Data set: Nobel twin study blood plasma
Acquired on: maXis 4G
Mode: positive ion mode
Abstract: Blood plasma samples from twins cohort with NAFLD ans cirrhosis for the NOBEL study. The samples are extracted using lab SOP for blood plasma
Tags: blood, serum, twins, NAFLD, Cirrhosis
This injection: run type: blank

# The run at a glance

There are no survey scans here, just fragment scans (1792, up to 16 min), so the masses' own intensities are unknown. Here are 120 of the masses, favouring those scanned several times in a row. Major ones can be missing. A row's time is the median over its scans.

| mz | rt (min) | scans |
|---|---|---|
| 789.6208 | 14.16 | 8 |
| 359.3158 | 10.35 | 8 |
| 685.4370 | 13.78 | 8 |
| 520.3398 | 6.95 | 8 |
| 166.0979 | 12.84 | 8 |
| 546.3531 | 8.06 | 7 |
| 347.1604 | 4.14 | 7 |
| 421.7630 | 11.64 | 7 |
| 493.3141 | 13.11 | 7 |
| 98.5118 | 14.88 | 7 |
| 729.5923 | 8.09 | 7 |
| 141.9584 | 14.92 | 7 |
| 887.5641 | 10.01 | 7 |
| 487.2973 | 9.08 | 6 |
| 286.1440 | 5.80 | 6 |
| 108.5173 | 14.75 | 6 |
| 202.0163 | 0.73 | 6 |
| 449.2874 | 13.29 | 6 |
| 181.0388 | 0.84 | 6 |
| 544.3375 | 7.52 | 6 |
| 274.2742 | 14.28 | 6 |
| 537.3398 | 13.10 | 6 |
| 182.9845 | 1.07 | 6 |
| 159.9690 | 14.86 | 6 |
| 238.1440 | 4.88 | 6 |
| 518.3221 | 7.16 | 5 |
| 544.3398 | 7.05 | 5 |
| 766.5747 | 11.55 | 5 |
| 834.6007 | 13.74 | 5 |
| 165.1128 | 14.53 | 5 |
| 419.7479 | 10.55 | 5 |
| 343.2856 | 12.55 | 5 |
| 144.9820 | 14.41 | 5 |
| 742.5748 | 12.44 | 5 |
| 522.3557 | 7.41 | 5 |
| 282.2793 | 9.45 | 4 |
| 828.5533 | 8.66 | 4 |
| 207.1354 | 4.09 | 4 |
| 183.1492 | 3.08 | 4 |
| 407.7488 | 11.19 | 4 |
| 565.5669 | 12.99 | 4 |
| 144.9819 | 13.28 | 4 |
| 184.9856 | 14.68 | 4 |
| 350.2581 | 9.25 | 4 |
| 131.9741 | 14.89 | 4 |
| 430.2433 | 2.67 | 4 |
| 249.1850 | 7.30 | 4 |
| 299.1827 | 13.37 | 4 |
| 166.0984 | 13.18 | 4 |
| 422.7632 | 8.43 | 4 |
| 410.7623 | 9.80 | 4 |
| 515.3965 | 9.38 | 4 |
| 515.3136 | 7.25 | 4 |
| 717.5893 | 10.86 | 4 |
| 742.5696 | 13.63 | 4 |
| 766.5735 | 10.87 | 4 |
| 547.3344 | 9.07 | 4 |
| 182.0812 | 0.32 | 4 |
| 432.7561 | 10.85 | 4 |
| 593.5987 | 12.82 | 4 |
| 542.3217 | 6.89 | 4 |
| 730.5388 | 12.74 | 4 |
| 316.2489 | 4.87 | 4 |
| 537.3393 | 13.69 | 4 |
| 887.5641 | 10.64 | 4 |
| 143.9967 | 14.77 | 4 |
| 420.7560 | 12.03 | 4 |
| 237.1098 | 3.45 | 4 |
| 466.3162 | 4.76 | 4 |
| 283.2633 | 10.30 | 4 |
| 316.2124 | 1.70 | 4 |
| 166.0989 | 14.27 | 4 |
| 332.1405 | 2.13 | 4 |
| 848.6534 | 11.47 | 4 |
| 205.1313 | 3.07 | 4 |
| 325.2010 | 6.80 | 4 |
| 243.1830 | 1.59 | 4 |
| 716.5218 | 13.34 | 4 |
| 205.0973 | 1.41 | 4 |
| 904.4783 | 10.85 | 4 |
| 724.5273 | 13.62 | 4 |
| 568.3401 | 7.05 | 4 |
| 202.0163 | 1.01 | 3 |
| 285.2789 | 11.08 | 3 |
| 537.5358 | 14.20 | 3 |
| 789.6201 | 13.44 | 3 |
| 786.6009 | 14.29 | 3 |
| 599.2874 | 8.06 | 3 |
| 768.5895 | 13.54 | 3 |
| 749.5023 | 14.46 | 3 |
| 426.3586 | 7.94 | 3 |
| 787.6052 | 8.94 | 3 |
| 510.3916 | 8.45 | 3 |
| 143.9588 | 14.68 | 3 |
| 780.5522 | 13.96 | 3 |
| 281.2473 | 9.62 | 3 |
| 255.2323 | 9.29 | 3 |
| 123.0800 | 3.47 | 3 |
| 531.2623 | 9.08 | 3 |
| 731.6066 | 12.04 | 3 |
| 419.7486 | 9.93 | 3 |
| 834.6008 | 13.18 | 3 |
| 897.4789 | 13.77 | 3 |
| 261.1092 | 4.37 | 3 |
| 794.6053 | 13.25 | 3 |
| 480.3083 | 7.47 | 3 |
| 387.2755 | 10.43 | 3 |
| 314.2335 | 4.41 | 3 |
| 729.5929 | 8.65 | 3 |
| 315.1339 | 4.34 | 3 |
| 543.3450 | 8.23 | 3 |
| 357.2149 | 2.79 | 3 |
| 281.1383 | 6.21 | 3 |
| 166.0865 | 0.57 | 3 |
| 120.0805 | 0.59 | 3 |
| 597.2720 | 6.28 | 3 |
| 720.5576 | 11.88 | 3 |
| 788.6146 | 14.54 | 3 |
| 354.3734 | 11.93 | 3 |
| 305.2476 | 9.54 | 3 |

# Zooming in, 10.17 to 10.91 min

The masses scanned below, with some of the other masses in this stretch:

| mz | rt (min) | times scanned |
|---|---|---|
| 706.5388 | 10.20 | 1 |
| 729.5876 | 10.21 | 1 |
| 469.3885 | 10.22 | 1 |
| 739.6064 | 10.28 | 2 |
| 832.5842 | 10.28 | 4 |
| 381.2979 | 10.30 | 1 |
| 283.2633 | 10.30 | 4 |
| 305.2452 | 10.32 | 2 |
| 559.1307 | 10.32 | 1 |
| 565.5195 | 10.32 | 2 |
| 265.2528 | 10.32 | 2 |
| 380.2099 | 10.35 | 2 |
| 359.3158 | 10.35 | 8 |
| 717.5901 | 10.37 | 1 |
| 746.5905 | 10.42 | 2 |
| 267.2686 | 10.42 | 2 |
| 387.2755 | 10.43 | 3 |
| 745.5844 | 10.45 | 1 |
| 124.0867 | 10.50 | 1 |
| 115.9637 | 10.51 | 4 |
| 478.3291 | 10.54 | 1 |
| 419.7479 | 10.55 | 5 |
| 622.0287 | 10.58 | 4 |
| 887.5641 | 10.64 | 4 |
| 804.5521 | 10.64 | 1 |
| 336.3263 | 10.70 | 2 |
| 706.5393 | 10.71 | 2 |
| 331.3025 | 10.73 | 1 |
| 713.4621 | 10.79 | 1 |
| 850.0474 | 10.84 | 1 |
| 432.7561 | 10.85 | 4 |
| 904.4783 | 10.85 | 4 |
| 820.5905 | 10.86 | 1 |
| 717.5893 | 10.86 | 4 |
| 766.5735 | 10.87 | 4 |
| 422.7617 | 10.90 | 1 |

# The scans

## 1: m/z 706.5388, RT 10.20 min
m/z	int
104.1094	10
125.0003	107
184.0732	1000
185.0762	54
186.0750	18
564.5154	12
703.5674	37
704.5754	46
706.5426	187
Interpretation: Lipid: PC 30:0 (C38H76NO8P, [M+H]+). Sum composition; the individual chains are not resolved.
Annotated peaks:
706.5426 precursor
184.0732 C5H15NO4P+
125.0003 C2H6O4P+

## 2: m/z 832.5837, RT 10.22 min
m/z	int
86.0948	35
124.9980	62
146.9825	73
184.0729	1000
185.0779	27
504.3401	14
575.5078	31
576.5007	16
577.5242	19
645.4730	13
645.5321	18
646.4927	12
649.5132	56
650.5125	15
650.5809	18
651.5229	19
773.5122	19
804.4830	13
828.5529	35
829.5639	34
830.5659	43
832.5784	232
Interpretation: C48H83NO8P+; most likely C48H82NO8P as [M+H]+. No structure assigned. Likely class: Glycerophospholipids.
Annotated peaks:
832.5784 precursor
649.5132 C36H74O7P+
184.0729 C5H15NO4P+

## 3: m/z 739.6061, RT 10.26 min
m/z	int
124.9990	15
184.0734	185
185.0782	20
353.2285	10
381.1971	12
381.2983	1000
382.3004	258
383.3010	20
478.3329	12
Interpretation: Composition C42H84NaO8+; not identified further.
Annotated peaks:
381.2983 C23H41O4+

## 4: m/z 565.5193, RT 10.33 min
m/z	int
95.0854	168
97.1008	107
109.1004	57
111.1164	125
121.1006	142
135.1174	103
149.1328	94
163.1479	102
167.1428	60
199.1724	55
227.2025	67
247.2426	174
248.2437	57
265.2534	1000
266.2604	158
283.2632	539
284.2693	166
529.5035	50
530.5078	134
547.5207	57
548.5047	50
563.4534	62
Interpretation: Composition C36H69O4+; not identified further.

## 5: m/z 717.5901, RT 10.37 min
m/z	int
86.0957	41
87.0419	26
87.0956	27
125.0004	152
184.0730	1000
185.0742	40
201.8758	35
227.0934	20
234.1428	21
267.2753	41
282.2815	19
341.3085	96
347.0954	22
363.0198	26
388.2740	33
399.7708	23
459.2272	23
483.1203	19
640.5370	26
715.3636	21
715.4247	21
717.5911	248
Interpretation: sphingomyelin; SM 35:1;O2; C40H81N2O6P; [M+H]+. Sum composition; the individual chains are not resolved.
Annotated peaks:
717.5911 precursor
184.0730 C5H15NO4P+
125.0004 C2H6O4P+
86.0957 C5H12N+

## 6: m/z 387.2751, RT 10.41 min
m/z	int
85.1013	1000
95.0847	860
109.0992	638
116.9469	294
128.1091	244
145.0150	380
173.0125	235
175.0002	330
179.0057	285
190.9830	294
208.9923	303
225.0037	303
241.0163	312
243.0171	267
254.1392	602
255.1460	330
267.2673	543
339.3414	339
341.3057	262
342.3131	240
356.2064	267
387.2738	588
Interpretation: Tentative composition C21H39O6+. Some main peaks are unassigned, so the spectrum may be mixed.

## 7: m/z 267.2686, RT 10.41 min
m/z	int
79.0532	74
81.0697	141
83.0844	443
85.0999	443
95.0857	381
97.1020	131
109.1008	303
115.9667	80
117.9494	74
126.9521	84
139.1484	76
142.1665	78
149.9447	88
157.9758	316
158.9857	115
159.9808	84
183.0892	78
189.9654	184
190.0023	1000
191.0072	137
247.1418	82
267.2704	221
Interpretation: Tentative composition C18H35O+.

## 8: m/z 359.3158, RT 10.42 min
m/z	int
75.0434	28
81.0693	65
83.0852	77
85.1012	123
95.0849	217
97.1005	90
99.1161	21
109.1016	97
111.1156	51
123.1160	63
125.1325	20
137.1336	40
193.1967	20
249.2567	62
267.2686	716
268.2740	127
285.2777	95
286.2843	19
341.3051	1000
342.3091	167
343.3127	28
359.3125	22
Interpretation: [M+H]+ of C21H42O4. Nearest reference: MG 18:0; the fit is partial. The spectrum gives chain length, not branching or attachment site. Class: monoacylglycerol.
Annotated peaks:
359.3125 precursor
341.3051 C21H41O3+
285.2777 C18H37O2+
267.2686 C18H35O+
249.2567 C18H33+
125.1325 C9H17+
123.1160 C9H15+
111.1156 C8H15+
109.1016 C8H13+
99.1161 C7H15+
97.1005 C7H13+
95.0849 C7H11+
85.1012 C6H13+
83.0852 C6H11+
81.0693 C6H9+
75.0434 C3H7O2+

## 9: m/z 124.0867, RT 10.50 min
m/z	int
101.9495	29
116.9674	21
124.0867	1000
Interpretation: Tentative composition C6H10N3+. A better scan would help confirm this.

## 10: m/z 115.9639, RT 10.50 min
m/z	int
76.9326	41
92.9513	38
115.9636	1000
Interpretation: Likely inorganic or metal-containing ion. A better scan would help confirm this.

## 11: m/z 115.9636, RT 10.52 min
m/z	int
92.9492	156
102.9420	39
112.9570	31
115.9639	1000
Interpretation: Likely inorganic or metal-containing ion. A better scan would help confirm this.

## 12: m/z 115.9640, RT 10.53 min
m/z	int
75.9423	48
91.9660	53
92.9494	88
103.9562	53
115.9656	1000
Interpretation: Likely inorganic or metal-containing ion.

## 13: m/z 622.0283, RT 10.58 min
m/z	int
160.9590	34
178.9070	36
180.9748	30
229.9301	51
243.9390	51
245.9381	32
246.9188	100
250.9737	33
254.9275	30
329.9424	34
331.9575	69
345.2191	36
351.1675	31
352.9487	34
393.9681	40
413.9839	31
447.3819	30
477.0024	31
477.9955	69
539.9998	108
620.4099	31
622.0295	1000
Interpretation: No formula scored well. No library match.

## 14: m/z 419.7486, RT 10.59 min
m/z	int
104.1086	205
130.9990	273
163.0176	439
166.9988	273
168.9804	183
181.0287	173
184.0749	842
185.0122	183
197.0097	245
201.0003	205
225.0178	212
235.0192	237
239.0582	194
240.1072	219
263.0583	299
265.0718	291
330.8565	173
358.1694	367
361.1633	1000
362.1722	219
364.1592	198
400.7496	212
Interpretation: No formula scored well. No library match.

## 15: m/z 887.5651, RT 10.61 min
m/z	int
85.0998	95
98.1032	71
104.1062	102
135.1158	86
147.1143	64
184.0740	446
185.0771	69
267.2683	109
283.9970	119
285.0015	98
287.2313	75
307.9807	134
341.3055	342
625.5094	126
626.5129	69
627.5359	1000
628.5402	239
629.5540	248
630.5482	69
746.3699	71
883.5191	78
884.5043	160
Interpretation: Small ions: 135.1158 C10H15+, 104.1062 C5H14NO+. No formula scored well. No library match.

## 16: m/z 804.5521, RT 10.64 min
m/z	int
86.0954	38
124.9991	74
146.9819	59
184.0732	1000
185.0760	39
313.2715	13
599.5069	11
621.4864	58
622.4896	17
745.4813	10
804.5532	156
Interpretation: Lipid PC 38:7 (C46H78NO8P, [M+H]+); chains and positions are not fixed.
Annotated peaks:
804.5532 precursor
184.0732 C5H15NO4P+
124.9991 C2H6O4P+

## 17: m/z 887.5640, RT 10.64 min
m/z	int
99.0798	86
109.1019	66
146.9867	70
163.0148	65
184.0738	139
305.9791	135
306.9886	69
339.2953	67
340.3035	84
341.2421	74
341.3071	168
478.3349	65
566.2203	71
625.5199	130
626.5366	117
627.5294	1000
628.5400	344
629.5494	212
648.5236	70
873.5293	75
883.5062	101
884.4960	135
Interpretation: Tentative composition C47H84O13P+.

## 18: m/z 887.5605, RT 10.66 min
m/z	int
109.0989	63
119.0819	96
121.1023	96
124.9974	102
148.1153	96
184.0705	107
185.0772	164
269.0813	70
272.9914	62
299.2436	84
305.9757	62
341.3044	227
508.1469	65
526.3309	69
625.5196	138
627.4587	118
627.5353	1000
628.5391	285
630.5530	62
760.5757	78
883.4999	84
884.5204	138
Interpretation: Likely the lipid PI 38:4 (C47H83O13P, [M+H]+). A better scan would help confirm this.
Annotated peaks:
627.5353 C41H71O4+
625.5196 C41H69O4+
341.3044 C21H41O3+
269.0813 C16H13O4+

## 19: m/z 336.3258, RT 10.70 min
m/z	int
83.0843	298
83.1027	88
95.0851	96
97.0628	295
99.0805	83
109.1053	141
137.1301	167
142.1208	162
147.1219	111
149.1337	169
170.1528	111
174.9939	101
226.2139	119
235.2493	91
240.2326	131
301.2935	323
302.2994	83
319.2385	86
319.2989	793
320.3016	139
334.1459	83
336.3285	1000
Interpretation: Precursor loses NH3 to 319.2989. Small ions: 99.0805 C6H11O+, 95.0851 C7H11+. No formula scored well. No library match.

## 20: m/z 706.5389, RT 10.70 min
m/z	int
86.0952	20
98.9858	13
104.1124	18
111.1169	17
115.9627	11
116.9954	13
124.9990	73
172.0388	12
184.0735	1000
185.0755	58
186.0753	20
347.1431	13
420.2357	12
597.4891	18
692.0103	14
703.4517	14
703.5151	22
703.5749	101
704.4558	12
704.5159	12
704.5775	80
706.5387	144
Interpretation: Level 3: PC 30:0 | C38H76NO8P | [M+H]+.
Annotated peaks:
706.5387 precursor
184.0735 C5H15NO4P+
124.9990 C2H6O4P+

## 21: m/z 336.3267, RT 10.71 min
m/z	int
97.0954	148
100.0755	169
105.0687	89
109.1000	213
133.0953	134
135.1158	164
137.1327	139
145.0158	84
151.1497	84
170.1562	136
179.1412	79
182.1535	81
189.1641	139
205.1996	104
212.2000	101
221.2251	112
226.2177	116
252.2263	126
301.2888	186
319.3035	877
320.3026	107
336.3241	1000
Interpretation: Tentative composition C22H42NO+. A better scan would help confirm this.

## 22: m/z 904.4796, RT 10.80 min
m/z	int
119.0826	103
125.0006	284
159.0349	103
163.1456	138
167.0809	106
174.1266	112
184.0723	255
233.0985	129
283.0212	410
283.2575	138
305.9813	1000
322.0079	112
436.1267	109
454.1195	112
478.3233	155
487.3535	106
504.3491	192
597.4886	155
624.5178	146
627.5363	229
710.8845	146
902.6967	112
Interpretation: Small ions: 174.1266 C12H16N+, 167.0809 C8H11N2O2+. No formula scored well. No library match.

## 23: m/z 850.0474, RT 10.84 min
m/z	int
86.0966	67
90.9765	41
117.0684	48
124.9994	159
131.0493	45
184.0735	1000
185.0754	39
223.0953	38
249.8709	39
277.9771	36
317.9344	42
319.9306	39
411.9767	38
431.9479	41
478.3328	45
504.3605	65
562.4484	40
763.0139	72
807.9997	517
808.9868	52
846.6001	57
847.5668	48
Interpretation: Precursor loses C3H6 to 807.9997. Small ions: 86.0966 C5H12N+. No formula scored well. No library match.

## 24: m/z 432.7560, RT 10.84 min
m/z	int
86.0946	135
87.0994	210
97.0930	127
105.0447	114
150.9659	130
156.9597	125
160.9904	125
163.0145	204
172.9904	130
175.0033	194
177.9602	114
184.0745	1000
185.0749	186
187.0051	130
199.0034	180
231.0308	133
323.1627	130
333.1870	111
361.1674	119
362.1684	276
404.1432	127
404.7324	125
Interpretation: Small ions: 105.0447 C6H5N2+. No formula scored well. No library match.

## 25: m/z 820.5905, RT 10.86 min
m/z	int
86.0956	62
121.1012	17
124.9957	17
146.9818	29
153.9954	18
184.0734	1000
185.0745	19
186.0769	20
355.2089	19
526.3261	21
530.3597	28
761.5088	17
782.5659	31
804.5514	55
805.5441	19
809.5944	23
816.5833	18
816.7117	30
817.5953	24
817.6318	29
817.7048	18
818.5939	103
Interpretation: C47H83NO8P+; most likely C47H82NO8P as [M+H]+. No structure assigned. Likely class: Glycerophospholipids.
Annotated peaks:
804.5514 C46H79NO8P+
184.0734 C5H15NO4P+
86.0956 C5H12N+

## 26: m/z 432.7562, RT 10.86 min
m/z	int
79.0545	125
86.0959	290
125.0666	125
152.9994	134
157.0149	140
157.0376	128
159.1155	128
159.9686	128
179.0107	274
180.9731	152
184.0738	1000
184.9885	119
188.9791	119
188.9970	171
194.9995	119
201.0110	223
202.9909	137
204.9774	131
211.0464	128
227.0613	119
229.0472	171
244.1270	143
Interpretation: Small ions: 86.0959 C5H12N+, 79.0545 C6H7+. No formula scored well. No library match.

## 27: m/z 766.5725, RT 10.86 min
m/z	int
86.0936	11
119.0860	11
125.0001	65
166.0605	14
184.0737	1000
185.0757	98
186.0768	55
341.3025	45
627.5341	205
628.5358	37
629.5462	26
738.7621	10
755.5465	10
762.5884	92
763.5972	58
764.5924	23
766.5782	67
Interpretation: Lipid: PC O-36:5 (C44H80NO7P, [M+H]+).
Annotated peaks:
766.5782 precursor
627.5341 C41H71O4+
341.3025 C21H41O3+
184.0737 C5H15NO4P+
125.0001 C2H6O4P+

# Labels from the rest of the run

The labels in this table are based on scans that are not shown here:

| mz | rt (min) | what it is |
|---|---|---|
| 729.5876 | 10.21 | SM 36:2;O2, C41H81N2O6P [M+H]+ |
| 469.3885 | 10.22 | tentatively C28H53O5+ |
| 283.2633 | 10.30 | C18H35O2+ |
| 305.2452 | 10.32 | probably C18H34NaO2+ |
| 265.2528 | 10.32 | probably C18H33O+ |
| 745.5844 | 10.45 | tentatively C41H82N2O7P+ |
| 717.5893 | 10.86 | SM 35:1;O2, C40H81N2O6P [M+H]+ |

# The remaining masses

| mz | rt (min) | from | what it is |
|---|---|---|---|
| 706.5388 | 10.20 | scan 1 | PC 30:0, C38H76NO8P [M+H]+ |
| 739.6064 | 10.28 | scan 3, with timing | probably [2M+Na]+ of the molecule that gives 359.3158 (tentatively MG 18:0 or an isomer) |
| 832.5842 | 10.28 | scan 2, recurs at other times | probably C48H82NO8P [M+H]+ (perhaps background, or a peak's tail) |
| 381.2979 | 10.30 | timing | probably [M+Na]+ of the molecule that gives 359.3158 (tentatively MG 18:0 or an isomer) |
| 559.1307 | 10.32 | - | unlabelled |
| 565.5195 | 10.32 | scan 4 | probably C36H69O4+ |
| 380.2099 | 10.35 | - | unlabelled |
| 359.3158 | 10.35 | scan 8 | tentatively MG 18:0 or an isomer, C21H42O4 [M+H]+ |
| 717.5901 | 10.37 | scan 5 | SM 35:1;O2, C40H81N2O6P [M+H]+ |
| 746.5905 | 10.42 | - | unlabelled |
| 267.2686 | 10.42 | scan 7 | tentatively C18H35O+ |
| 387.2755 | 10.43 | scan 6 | tentatively C21H39O6+ (the spectrum may be mixed) |
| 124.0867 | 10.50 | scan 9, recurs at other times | tentatively C6H10N3+ (perhaps background, or a peak's tail) |
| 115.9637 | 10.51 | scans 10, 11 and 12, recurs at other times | probably an inorganic or metal-containing ion (perhaps background, or a peak's tail) |
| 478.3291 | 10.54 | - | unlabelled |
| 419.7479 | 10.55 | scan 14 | unlabelled |
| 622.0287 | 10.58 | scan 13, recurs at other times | unlabelled (perhaps background, or a peak's tail) |
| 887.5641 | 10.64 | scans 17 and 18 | likely PI 38:4, C47H83O13P [M+H]+ |
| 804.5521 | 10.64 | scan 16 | PC 38:7, C46H78NO8P [M+H]+ |
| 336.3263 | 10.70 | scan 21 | tentatively C22H42NO+ |
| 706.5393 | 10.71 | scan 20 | PC 30:0, C38H76NO8P [M+H]+ |
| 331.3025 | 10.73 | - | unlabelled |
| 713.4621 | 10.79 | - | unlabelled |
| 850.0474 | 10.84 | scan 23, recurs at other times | unlabelled (perhaps background, or a peak's tail) |
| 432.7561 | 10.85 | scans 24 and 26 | unlabelled |
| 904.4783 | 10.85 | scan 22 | unlabelled |
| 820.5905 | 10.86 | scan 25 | probably C47H82NO8P [M+H]+ |
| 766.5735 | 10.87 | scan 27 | PC O-36:5, C44H80NO7P [M+H]+ |
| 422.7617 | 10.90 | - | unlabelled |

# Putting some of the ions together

- At 10.35 min, 3 masses probably come from one molecule, tentatively MG 18:0 or an isomer (C21H42O4): 359.3158 [M+H]+, 381.2979 [M+Na]+ and 739.6064 [2M+Na]+.